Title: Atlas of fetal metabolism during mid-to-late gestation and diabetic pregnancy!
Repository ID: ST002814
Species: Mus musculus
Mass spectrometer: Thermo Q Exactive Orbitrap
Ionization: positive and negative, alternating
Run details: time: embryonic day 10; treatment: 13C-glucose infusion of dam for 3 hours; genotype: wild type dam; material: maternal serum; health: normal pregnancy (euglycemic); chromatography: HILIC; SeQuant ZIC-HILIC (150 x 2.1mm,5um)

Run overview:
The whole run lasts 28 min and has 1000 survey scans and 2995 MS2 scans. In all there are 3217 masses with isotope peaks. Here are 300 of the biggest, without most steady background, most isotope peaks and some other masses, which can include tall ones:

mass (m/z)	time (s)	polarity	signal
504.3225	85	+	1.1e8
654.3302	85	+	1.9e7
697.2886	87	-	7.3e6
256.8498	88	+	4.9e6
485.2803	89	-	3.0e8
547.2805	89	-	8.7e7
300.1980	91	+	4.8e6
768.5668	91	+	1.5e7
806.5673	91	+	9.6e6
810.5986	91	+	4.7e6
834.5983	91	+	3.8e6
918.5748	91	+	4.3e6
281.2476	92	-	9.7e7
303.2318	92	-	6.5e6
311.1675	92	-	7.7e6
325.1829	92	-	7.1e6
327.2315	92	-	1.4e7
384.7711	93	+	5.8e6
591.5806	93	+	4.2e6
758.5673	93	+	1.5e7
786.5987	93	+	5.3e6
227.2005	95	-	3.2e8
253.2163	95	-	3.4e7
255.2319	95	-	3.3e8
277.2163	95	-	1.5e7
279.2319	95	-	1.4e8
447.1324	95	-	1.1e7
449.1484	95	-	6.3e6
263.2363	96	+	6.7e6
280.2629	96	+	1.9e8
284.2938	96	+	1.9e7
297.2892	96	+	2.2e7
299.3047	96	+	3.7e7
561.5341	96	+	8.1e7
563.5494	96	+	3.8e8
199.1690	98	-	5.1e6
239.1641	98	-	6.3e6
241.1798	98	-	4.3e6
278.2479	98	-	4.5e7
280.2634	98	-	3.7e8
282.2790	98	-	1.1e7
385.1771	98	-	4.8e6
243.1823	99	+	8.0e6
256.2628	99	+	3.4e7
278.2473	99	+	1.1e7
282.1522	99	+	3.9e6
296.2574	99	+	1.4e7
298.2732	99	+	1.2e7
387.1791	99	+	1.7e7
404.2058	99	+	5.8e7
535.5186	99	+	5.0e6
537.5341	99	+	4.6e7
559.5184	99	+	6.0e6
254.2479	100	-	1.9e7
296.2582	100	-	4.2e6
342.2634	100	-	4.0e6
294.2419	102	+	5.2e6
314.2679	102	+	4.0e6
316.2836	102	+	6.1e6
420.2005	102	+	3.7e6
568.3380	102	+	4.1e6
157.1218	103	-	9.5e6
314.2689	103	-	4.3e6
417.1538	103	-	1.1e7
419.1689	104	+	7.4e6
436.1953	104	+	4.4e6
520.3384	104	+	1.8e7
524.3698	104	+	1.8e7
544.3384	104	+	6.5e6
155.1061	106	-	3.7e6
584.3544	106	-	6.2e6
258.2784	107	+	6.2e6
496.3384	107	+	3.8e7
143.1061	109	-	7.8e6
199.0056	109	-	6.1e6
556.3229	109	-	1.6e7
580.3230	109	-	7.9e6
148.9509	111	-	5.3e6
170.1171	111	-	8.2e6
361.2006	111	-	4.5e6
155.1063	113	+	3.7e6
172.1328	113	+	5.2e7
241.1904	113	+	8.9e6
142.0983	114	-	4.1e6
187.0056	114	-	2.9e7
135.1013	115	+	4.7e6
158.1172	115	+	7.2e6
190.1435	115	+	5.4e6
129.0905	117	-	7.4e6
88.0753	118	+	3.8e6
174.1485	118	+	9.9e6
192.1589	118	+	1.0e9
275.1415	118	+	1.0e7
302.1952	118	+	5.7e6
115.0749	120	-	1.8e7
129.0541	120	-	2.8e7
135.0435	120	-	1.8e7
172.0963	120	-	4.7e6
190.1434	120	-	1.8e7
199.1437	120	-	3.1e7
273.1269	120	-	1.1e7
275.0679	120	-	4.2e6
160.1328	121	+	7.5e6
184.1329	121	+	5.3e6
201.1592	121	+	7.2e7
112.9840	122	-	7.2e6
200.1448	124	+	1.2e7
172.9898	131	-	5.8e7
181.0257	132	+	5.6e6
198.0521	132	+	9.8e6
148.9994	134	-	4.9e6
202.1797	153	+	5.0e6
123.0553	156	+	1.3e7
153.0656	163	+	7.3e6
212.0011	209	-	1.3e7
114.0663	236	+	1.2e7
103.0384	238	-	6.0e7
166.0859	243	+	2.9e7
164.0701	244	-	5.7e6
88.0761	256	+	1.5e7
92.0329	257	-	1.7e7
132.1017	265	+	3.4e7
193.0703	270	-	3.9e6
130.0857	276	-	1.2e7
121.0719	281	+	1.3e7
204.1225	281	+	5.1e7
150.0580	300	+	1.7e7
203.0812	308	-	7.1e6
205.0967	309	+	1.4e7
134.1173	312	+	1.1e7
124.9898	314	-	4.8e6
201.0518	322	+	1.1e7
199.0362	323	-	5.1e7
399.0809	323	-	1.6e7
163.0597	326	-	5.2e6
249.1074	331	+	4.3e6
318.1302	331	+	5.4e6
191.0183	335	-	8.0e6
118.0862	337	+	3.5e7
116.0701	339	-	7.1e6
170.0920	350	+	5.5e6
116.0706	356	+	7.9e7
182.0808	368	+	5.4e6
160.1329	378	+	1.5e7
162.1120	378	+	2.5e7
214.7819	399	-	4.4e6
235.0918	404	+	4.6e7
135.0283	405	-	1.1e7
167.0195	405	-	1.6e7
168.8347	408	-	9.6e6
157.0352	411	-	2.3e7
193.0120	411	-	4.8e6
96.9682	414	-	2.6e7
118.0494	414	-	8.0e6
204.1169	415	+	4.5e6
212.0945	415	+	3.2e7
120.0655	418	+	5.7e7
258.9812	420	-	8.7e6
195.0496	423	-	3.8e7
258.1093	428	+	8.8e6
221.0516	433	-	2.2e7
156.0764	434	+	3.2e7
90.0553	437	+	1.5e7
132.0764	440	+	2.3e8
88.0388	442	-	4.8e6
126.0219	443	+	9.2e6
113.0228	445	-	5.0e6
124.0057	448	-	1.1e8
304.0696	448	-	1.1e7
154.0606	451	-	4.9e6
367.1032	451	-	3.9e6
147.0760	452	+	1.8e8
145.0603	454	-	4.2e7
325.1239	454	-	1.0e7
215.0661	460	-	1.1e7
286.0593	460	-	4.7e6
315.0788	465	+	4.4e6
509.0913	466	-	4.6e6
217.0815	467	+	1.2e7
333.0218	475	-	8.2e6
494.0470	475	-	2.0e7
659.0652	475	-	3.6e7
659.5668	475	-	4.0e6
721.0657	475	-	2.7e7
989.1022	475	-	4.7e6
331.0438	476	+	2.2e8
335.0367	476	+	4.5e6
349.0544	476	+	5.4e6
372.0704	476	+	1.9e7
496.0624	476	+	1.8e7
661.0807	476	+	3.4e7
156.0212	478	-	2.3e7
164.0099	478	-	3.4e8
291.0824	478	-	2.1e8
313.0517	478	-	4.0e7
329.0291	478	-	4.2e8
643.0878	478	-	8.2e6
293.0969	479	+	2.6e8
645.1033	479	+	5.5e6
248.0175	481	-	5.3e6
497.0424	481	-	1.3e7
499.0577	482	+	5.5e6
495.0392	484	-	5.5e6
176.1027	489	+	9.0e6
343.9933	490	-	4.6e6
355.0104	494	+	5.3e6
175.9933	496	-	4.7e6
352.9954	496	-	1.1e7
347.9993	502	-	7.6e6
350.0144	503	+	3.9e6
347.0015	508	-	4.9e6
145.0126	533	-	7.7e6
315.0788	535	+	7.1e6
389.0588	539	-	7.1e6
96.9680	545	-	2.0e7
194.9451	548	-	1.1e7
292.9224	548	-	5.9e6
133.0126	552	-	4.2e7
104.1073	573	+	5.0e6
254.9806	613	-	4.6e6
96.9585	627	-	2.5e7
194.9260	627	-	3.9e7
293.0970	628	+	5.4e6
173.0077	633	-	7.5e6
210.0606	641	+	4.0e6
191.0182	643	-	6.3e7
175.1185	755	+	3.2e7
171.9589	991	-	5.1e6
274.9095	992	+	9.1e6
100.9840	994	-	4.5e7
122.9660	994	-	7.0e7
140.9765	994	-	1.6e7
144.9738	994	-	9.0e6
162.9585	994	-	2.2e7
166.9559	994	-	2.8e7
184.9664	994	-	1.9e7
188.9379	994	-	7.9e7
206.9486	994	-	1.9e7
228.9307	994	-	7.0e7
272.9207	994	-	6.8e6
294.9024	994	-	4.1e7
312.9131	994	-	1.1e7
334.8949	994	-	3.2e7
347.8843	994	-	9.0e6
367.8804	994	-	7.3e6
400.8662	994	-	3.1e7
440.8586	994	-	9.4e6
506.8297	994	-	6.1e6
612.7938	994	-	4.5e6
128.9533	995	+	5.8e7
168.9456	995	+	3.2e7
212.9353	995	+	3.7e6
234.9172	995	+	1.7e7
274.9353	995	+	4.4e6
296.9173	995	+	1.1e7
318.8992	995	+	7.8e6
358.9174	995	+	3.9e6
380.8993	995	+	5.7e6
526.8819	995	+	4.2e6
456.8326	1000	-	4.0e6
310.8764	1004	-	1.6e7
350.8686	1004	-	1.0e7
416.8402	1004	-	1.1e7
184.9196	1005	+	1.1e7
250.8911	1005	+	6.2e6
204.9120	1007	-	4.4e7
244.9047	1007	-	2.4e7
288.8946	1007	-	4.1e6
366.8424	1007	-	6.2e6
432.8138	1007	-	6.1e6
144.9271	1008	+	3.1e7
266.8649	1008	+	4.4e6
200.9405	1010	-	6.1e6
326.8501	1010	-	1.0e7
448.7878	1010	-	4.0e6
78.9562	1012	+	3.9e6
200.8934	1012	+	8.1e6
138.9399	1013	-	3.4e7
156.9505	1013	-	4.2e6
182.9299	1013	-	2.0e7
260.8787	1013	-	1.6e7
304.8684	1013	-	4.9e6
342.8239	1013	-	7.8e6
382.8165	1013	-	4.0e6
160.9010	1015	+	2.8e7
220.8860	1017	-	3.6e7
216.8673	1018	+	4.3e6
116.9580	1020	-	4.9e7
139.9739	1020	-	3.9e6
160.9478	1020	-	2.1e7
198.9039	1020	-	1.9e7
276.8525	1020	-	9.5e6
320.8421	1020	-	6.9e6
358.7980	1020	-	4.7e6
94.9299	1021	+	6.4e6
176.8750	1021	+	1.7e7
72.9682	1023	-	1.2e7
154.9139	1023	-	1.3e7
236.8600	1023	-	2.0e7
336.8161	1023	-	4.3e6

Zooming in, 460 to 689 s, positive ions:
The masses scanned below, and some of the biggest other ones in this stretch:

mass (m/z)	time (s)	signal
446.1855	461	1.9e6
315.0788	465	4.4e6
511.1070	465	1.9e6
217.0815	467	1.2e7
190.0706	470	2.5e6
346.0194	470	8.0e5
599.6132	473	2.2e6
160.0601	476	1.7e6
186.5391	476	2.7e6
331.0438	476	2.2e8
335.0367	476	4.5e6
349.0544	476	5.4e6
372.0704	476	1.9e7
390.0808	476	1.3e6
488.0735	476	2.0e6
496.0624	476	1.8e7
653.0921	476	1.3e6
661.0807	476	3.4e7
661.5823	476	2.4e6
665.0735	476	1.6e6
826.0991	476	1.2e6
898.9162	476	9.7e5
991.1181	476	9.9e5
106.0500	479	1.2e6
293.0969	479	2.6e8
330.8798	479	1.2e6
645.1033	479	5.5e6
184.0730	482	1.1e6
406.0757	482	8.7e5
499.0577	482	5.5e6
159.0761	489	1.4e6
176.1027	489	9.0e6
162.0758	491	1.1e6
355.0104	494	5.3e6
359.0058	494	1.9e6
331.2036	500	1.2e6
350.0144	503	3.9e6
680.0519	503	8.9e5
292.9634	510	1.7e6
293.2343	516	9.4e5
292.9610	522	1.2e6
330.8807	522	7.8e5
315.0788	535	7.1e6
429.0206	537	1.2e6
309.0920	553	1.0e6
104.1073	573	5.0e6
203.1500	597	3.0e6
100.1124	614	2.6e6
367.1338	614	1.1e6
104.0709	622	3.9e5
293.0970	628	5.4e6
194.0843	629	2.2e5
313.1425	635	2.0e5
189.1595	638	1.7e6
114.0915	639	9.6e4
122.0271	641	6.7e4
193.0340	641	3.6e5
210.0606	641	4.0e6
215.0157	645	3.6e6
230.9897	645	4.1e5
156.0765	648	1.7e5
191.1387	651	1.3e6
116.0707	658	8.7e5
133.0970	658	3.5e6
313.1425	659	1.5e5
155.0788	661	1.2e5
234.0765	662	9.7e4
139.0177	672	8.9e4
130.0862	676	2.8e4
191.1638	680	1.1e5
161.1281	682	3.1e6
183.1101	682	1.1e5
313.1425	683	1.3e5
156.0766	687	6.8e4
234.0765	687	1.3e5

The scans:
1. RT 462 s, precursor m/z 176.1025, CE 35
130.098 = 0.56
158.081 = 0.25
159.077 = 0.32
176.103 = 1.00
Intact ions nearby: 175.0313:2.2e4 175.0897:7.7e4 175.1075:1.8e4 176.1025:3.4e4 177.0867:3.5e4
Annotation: Ion C6H14N3O3+, likely [M+H]+ of C6H13N3O3; structure open. (p = 0.77).
Ranked candidates for C6H13N3O3 [M+H]+:
  Citrulline, NC(=O)NCCCC(N)C(=O)O (27%)
  4-amino-2-(2-aminoethylamino)-4-oxobutanoic acid, NCCNC(CC(N)=O)C(=O)O (4%)
  2-[[amino-(hydroxyamino)methylidene]amino]pentanoic acid, CCCC(N=C(N)NO)C(=O)O (3%)
  other (66%)
Assigned peaks:
  m/z 130.098 C5H12N3O+ (CH2O2 lost)
  m/z 159.077 C6H11N2O3+ (NH3 lost)
  m/z 176.103 precursor

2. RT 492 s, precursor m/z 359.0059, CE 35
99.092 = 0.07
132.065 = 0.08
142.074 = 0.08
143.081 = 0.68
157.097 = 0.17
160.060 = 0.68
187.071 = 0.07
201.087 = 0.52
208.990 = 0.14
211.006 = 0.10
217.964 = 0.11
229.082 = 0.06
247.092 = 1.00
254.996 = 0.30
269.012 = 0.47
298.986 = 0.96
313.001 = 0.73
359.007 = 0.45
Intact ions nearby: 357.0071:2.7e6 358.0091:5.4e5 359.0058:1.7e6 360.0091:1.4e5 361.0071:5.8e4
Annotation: Neutral losses: CH2O2 to 313.001, C2H4O2 to 298.986. Low-mass fragments fit 143.081 C6H11N2O2+, 132.065 C5H10NO3+, 99.092 C5H11N2+.

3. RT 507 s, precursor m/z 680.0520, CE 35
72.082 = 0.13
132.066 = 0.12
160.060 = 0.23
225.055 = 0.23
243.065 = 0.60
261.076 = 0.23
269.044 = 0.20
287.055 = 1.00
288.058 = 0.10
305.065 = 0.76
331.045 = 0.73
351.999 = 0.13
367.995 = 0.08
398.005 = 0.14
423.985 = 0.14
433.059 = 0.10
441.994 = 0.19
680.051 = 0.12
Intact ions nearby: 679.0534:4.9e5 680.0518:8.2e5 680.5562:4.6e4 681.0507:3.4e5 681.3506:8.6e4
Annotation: Formula candidates: C30H18NO18+ 0.26. Low-mass fragments fit 132.066 C5H10NO3+, 72.082 C4H10N+.

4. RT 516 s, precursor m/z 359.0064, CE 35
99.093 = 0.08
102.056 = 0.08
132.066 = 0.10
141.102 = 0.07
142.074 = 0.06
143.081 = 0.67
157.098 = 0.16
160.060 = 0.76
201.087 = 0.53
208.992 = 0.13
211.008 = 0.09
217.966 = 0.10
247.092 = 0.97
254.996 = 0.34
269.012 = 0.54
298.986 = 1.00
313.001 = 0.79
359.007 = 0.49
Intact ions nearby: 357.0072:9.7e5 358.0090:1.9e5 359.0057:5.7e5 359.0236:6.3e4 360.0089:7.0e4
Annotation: Neutral losses: CH2O2 to 313.001, C2H4O2 to 298.986. Low-mass fragments fit 132.066 C5H10NO3+, 102.056 C4H8NO2+, 99.093 C5H11N2+.

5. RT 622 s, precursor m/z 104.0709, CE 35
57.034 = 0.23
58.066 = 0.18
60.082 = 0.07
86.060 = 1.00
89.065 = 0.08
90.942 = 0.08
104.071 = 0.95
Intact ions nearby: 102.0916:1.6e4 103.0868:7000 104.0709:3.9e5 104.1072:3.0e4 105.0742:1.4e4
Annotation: Tentatively 3-aminoisobutanoic acid, CC(CN)C(=O)O (C4H9NO2, [M+H]+). (p = 0.62).
Ranked candidates for C4H9NO2 [M+H]+:
  3-aminoisobutanoic acid, CC(CN)C(=O)O (62%)
  other (38%)
Assigned peaks:
  m/z 57.034 C3H5O+ (CH5NO lost)
  m/z 58.066 C3H8N+ (CH2O2 lost)
  m/z 60.082 C3H10N+ (CO2 lost)
  m/z 86.060 C4H8NO+ (H2O lost)
  m/z 104.071 precursor

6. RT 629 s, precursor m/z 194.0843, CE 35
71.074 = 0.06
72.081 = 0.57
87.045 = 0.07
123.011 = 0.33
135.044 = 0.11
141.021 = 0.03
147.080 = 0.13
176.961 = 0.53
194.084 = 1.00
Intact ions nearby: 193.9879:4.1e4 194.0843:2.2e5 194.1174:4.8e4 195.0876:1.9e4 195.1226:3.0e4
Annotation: Best ion formula, uncertain: C7H16NO3S+. (p = 0.77).
Assigned peaks:
  m/z 72.081 C4H10N+
  m/z 87.045 C4H7O2+
  m/z 123.011 C3H7O3S+ (C4H9N lost)
  m/z 194.084 precursor

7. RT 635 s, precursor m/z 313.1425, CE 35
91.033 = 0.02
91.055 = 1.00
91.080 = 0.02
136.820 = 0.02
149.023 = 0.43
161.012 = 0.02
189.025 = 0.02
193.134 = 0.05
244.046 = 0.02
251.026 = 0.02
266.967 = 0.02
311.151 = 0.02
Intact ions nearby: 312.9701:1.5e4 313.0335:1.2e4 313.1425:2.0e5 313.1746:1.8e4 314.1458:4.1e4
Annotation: Likely Benzyl butyl phthalate, CCCCOC(=O)c1ccccc1C(=O)OCc1ccccc1 or a close isomer (C19H20O4, [M+H]+). (p = 0.86). Likely class: Benzene and substituted derivatives.
Assigned peaks:
  m/z 91.055 C7H7+
  m/z 149.023 C8H5O3+

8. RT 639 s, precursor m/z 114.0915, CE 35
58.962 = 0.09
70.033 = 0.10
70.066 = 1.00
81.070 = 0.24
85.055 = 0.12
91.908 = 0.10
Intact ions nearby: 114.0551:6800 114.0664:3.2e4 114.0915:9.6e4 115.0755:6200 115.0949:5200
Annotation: Ion C6H12NO+, likely [M+H]+ of C6H11NO; structure open. (p = 0.70).
Ranked candidates for C6H11NO [M+H]+:
  2,4,5-trimethyl-2,5-dihydro-1,3-oxazole, CC1=NC(C)OC1C (28%)
  other (72%)
Assigned peaks:
  m/z 70.066 C4H8N+ (C2H4O lost)

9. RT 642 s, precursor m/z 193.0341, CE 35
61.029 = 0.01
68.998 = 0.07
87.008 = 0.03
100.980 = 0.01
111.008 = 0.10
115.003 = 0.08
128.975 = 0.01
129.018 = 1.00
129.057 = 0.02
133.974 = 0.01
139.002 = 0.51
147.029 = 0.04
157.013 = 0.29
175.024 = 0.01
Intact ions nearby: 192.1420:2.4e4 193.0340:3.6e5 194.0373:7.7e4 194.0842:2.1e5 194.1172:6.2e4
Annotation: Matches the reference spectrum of Citric acid. Formula C6H8O7, ion [M+H]+, structure O=C(O)CC(O)(CC(=O)O)C(=O)O. (Carboxylic acids and derivatives).
Assigned peaks:
  m/z 68.998 C3HO2+
  m/z 87.008 C3H3O3+
  m/z 111.008 C5H3O3+
  m/z 115.003 C4H3O4+ (C2H6O3 lost)
  m/z 129.018 C5H5O4+ (CH2O2 + H2O lost)
  m/z 147.029 C5H7O5+ (CH2O2 lost)
  m/z 157.013 C6H5O5+ (2 H2O lost)

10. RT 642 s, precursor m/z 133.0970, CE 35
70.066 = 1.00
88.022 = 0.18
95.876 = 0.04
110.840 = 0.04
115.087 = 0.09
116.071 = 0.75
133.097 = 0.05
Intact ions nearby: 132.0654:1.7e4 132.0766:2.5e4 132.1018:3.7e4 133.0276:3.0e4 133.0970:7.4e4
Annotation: [M+H]+ of C5H12N2O2, probably Ornithine, NCCCC(N)C(=O)O. (p = 0.82). Likely class: Carboxylic acids and derivatives.
Ranked candidates for C5H12N2O2 [M+H]+:
  Ornithine, NCCCC(N)C(=O)O (82%)
  other (18%)
Assigned peaks:
  m/z 70.066 C4H8N+ (CH5NO2 lost)
  m/z 115.087 C5H11N2O+ (H2O lost)
  m/z 116.071 C5H10NO2+ (NH3 lost)
  m/z 133.097 precursor

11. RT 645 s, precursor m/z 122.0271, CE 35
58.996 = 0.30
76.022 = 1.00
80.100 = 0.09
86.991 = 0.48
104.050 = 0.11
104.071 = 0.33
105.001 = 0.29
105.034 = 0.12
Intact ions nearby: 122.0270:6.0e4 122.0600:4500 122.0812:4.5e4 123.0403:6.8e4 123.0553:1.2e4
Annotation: Tentatively Cysteine, NC(CS)C(=O)O (C3H7NO2S, [M+H]+). (p = 0.56). Likely class: Carboxylic acids and derivatives.
Ranked candidates for C3H7NO2S [M+H]+:
  Cysteine, NC(CS)C(=O)O (56%)
  other (44%)
Assigned peaks:
  m/z 58.996 C2H3S+ (CH5NO2 lost)
  m/z 76.022 C2H6NS+ (CH2O2 lost)
  m/z 86.991 C3H3OS+ (H2O + NH3 lost)
  m/z 105.001 C3H5O2S+ (NH3 lost)

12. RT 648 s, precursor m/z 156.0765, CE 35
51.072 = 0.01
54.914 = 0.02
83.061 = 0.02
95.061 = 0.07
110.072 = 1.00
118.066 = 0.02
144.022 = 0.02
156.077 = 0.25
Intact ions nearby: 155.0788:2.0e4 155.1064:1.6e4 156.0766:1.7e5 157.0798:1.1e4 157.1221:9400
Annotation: [M+H]+ of C6H9N3O2, probably histidine, NC(Cc1c[nH]cn1)C(=O)O. (p = 0.90). Likely class: Carboxylic acids and derivatives.
Ranked candidates for C6H9N3O2 [M+H]+:
  histidine, NC(Cc1c[nH]cn1)C(=O)O (90%)
  other (10%)
Assigned peaks:
  m/z 95.061 C5H7N2+ (CH3NO2 lost)
  m/z 110.072 C5H8N3+ histidine immonium
  m/z 156.077 precursor

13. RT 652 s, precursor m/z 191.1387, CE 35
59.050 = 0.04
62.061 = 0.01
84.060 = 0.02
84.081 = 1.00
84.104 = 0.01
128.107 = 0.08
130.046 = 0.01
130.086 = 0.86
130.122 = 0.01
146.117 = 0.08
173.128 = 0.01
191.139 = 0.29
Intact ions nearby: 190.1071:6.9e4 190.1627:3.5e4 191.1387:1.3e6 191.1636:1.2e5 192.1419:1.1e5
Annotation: [M+H]+ of C8H18N2O3, probably 2-amino-6-(2-hydroxyethylamino)hexanoic acid, NC(CCCCNCCO)C(=O)O. (p = 0.74). Likely class: Carboxylic acids and derivatives.
Ranked candidates for C8H18N2O3 [M+H]+:
  2-amino-6-(2-hydroxyethylamino)hexanoic acid, NC(CCCCNCCO)C(=O)O (74%)
  other (26%)
Assigned peaks:
  m/z 59.050 C3H7O+
  m/z 84.081 C5H10N+
  m/z 128.107 C7H14NO+ (CH5NO2 lost)
  m/z 130.086 C6H12NO2+ from *CCCCC(N)C(=O)O
  m/z 146.117 C7H16NO2+ (CH3NO lost)
  m/z 191.139 precursor

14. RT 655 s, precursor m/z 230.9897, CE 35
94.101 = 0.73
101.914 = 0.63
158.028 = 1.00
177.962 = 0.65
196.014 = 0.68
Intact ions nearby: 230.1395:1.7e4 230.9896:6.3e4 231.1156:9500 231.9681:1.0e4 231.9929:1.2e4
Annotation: This mass peaks at the same time as that of scan 9, and the two masses fit one molecule, C6H8O7, as [M+H]+ there and [M+K]+ here. So this ion is probably C6H8KO7+.

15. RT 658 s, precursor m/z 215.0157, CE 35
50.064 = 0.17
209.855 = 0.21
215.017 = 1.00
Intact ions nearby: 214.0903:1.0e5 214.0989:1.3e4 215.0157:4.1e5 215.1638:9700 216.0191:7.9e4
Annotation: This mass peaks at the same time as that of scan 9, and the two masses fit one molecule, C6H8O7, as [M+H]+ there and [M+Na]+ here. That would make the ion C6H8NaO7+.

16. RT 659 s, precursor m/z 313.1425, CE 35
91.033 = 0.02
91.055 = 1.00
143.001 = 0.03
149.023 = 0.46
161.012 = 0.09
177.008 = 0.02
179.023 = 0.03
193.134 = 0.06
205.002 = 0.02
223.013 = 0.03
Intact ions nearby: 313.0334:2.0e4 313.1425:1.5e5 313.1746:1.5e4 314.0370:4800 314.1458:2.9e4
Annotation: Likely Benzyl butyl phthalate, CCCCOC(=O)c1ccccc1C(=O)OCc1ccccc1 or a close isomer (C19H20O4, [M+H]+). (p = 0.85). Likely class: Benzene and substituted derivatives.
Assigned peaks:
  m/z 91.055 C7H7+
  m/z 149.023 C8H5O3+

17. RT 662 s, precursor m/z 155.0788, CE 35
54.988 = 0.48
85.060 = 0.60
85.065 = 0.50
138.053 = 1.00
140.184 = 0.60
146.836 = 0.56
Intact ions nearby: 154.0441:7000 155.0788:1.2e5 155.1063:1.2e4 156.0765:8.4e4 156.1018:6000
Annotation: This mass peaks at the same time as that of scan 10, and together they fit one molecule, C5H12N2O2, as [M+H]+ there and [M+Na]+ here. The ion is then C5H12N2NaO2+.

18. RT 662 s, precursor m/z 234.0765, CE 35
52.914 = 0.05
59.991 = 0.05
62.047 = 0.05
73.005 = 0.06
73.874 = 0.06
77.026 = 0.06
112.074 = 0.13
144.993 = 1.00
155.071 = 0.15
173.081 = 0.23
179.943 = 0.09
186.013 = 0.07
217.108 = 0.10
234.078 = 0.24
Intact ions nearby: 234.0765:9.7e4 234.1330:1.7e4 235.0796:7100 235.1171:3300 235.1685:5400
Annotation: Tentatively C[N+](C)(CCO)CCCS(=O)(=O)[O-] (C7H17NO4S, [M+Na]+). (p = 0.57). Likely class: Organic sulfonic acids and derivatives.
Ranked candidates for C7H17NO4S [M+Na]+:
  C[N+](C)(CCO)CCCS(=O)(=O)[O-] (57%)
  other (43%)
Assigned peaks:
  m/z 59.991 CH2NS+
  m/z 112.074 C4H11NNaO+
  m/z 144.993 C3H6NaO3S+ (C4H11NO lost)
  m/z 234.078 precursor

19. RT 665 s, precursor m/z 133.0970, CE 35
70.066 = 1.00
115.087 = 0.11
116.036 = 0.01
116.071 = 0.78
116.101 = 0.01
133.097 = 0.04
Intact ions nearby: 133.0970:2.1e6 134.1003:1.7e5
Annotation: [M+H]+ of C5H12N2O2, probably Ornithine, NCCCC(N)C(=O)O. (p = 0.83). Likely class: Carboxylic acids and derivatives.
Ranked candidates for C5H12N2O2 [M+H]+:
  Ornithine, NCCCC(N)C(=O)O (83%)
  other (17%)
Assigned peaks:
  m/z 70.066 C4H8N+ (CH5NO2 lost)
  m/z 115.087 C5H11N2O+ (H2O lost)
  m/z 116.071 C5H10NO2+ (NH3 lost)
  m/z 133.097 precursor

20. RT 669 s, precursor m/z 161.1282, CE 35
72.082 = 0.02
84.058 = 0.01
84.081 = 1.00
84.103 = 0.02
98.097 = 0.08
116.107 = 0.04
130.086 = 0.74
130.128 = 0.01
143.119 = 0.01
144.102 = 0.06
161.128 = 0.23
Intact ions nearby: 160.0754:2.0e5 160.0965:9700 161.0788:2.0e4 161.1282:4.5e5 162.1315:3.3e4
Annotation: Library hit: N-Methyllysine; C7H16N2O2; [M+H]+; C(CCCNC)C(N)C(=O)O. (Organic acids and derivatives / Carboxylic acids and derivatives).
Assigned peaks:
  m/z 84.081 C5H10N+ (C2H7NO2 lost)
  m/z 98.097 C6H12N+ (CH5NO2 lost)
  m/z 116.107 C6H14NO+ (CH3NO lost)
  m/z 130.086 C6H12NO2+ (CH5N lost)
  m/z 143.119 C7H15N2O+ (H2O lost)
  m/z 144.102 C7H14NO2+ (NH3 lost)
  m/z 161.128 precursor

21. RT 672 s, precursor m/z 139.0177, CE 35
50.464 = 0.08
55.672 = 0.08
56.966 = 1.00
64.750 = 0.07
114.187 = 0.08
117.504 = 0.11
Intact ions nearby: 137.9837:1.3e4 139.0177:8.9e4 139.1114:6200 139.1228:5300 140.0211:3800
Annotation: Probably not a sample metabolite as such: calcium adduct ion, CaC4H7N2O+. A better scan would help confirm this. (p = 0.90)

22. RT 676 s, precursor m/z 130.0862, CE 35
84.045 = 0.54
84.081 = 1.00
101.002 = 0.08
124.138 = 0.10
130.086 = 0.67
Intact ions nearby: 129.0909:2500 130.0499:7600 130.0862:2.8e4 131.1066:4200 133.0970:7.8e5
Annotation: Ion C6H12NO2+, likely [M+H]+ of C6H11NO2; structure open. (p = 0.86). Likely class: Carboxylic acids and derivatives.
Ranked candidates for C6H11NO2 [M+H]+:
  cycloleucine, NC1(C(=O)O)CCCC1 (32%)
  4,4-dimethylazetidine-2-carboxylic acid, CC1(C)CC(C(=O)O)N1 (4%)
  other (64%)
Assigned peaks:
  m/z 84.045 C4H6NO+ (C2H6O lost)
  m/z 84.081 C5H10N+ (CH2O2 lost)
  m/z 130.086 precursor

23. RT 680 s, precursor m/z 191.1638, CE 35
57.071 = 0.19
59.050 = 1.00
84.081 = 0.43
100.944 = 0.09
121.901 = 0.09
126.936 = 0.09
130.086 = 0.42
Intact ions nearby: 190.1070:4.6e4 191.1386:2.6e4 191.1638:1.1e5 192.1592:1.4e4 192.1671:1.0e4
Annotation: Low-mass fragments fit 59.050 C3H7O+, 57.071 C4H9+.

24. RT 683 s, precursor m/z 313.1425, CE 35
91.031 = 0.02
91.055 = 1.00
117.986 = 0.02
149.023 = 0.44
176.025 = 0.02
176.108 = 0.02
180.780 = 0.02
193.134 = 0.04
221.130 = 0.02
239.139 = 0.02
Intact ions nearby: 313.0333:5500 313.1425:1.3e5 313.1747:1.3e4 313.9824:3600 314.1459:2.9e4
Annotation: Likely Benzyl butyl phthalate, CCCCOC(=O)c1ccccc1C(=O)OCc1ccccc1 or a close isomer (C19H20O4, [M+H]+). (p = 0.86). Likely class: Benzene and substituted derivatives.
Assigned peaks:
  m/z 91.055 C7H7+
  m/z 149.023 C8H5O3+

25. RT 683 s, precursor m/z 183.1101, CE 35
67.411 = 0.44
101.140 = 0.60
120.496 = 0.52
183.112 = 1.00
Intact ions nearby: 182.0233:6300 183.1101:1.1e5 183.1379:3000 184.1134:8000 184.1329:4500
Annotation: This mass peaks at the same time as that of scan 20, and the two masses fit one molecule, C7H16N2O2, as [M+H]+ there and [M+Na]+ here. The ion is then C7H16N2NaO2+.

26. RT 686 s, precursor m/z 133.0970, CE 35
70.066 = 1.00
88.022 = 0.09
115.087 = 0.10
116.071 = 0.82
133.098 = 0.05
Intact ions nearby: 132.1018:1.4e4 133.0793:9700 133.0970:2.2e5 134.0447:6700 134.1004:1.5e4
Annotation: [M+H]+ of C5H12N2O2, probably Ornithine, NCCCC(N)C(=O)O. (p = 0.83). Likely class: Carboxylic acids and derivatives.
Ranked candidates for C5H12N2O2 [M+H]+:
  Ornithine, NCCCC(N)C(=O)O (83%)
  other (17%)
Assigned peaks:
  m/z 70.066 C4H8N+ (CH5NO2 lost)
  m/z 115.087 C5H11N2O+ (H2O lost)
  m/z 116.071 C5H10NO2+ (NH3 lost)
  m/z 133.098 precursor

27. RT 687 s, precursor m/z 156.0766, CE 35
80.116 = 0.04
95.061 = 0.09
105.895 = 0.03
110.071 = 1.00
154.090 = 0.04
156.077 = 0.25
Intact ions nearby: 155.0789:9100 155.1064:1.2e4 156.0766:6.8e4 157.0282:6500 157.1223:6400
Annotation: Ion C6H10N3O2+, likely [M+H]+ of C6H9N3O2; structure open. (p = 0.72).
Ranked candidates for C6H9N3O2 [M+H]+:
  histidine, NC(Cc1c[nH]cn1)C(=O)O (38%)
  3-(1-Pyrazolyl)-alanine, NC(Cn1cccn1)C(=O)O (5%)
  Cc1ncc(N)n1CC(=O)O (in silico) (5%)
  other (52%)
Assigned peaks:
  m/z 95.061 C5H7N2+ (CH3NO2 lost)
  m/z 110.071 C5H8N3+ (CH2O2 lost)
  m/z 156.077 precursor

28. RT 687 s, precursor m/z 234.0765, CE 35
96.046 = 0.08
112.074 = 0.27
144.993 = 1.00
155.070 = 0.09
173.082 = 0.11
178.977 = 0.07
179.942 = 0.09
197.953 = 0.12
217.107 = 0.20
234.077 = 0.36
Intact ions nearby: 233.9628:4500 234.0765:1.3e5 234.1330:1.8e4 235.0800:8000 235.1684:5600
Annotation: Tentatively C[N+](C)(CCO)CCCS(=O)(=O)[O-] (C7H17NO4S, [M+Na]+). (p = 0.58). Likely class: Organic sulfonic acids and derivatives.
Ranked candidates for C7H17NO4S [M+Na]+:
  C[N+](C)(CCO)CCCS(=O)(=O)[O-] (58%)
  other (42%)
Assigned peaks:
  m/z 96.046 C5H6NO+
  m/z 112.074 C4H11NNaO+
  m/z 144.993 C3H6NaO3S+ (C4H11NO lost)
  m/z 234.077 precursor

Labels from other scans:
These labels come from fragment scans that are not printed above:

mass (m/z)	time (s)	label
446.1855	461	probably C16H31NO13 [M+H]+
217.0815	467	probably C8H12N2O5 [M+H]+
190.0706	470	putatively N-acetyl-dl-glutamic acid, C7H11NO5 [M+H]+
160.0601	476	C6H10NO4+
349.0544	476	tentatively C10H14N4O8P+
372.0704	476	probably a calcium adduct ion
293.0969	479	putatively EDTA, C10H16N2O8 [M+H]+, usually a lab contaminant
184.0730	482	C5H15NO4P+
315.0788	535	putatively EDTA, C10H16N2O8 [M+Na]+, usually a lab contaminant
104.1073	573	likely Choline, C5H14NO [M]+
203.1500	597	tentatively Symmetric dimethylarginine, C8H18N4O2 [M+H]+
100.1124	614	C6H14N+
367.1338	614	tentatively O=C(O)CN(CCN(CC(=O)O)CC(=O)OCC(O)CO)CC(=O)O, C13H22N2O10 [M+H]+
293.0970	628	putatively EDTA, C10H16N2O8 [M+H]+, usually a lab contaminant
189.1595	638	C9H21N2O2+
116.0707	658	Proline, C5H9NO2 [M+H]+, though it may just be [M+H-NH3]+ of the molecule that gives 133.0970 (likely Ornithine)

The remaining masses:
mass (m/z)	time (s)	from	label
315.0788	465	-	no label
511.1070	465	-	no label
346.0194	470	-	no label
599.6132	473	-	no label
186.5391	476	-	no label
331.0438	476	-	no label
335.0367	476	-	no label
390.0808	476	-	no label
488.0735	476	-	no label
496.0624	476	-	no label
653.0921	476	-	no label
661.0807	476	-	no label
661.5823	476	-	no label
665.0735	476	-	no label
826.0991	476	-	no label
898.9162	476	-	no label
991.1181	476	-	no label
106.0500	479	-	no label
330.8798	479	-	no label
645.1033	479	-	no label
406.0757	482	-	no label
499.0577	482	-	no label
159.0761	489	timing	probably [M+H-NH3]+ of the molecule that gives 176.1027 (C6H13N3O3)
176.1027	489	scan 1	probably C6H13N3O3 [M+H]+
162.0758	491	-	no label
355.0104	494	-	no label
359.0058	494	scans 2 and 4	no label
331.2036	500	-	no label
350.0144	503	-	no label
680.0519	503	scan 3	no label
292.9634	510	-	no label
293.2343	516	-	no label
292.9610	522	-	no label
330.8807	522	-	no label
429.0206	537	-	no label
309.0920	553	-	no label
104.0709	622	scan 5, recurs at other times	tentatively 3-aminoisobutanoic acid, C4H9NO2 [M+H]+ (perhaps background, or a peak's tail)
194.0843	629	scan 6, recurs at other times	tentatively C7H16NO3S+ (perhaps background, or a peak's tail)
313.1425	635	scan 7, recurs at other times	likely Benzyl butyl phthalate or an isomer, C19H20O4 [M+H]+, usually a lab contaminant (perhaps background, or a peak's tail)
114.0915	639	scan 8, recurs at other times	probably C6H11NO [M+H]+ (perhaps background, or a peak's tail)
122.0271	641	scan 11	tentatively Cysteine, C3H7NO2S [M+H]+
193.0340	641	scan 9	putatively Citric acid, C6H8O7 [M+H]+
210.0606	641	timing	probably [M+NH4]+ of the molecule that gives 193.0340 (putatively Citric acid)
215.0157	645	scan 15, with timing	probably [M+Na]+ of the molecule that gives 193.0340 (putatively Citric acid)
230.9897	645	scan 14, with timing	probably [M+K]+ of the molecule that gives 193.0340 (putatively Citric acid)
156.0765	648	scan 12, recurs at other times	likely histidine, C6H9N3O2 [M+H]+ (perhaps background, or a peak's tail)
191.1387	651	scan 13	likely 2-amino-6-(2-hydroxyethylamino)hexanoic acid, C8H18N2O3 [M+H]+
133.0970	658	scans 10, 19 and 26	likely Ornithine, C5H12N2O2 [M+H]+
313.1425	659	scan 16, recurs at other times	likely Benzyl butyl phthalate or an isomer, C19H20O4 [M+H]+, usually a lab contaminant (perhaps background, or a peak's tail)
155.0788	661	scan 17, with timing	probably [M+Na]+ of the molecule that gives 133.0970 (likely Ornithine)
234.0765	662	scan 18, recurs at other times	tentatively C[N+](C)(CCO)CCCS(=O)(=O)[O-], C7H17NO4S [M+Na]+, usually a lab contaminant (perhaps background, or a peak's tail)
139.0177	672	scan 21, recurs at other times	probably a calcium adduct ion (perhaps background, or a peak's tail)
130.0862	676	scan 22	probably C6H11NO2 [M+H]+
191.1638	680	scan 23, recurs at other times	no label (perhaps background, or a peak's tail)
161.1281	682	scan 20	putatively N-Methyllysine, C7H16N2O2 [M+H]+
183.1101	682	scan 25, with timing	probably [M+Na]+ of the molecule that gives 161.1281 (putatively N-Methyllysine)
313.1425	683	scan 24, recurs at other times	likely Benzyl butyl phthalate or an isomer, C19H20O4 [M+H]+, usually a lab contaminant (perhaps background, or a peak's tail)
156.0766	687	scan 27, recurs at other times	probably C6H9N3O2 [M+H]+ (perhaps background, or a peak's tail)
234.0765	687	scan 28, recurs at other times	tentatively C[N+](C)(CCO)CCCS(=O)(=O)[O-], C7H17NO4S [M+Na]+, usually a lab contaminant (perhaps background, or a peak's tail)

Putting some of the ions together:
- At 489 s, 2 masses probably come from one molecule, C6H13N3O3: 176.1027 [M+H]+ and 159.0761 [M+H-NH3]+.
- At 641 s, 4 masses probably come from one molecule, putatively Citric acid (C6H8O7): 193.0340 [M+H]+, 215.0157 [M+Na]+, 210.0606 [M+NH4]+ and 230.9897 [M+K]+.
- At 658 s, 2 masses probably come from one molecule, likely Ornithine (C5H12N2O2): 133.0970 [M+H]+ and 155.0788 [M+Na]+.
- At 682 s, 2 masses probably come from one molecule, putatively N-Methyllysine (C7H16N2O2): 161.1281 [M+H]+ and 183.1101 [M+Na]+.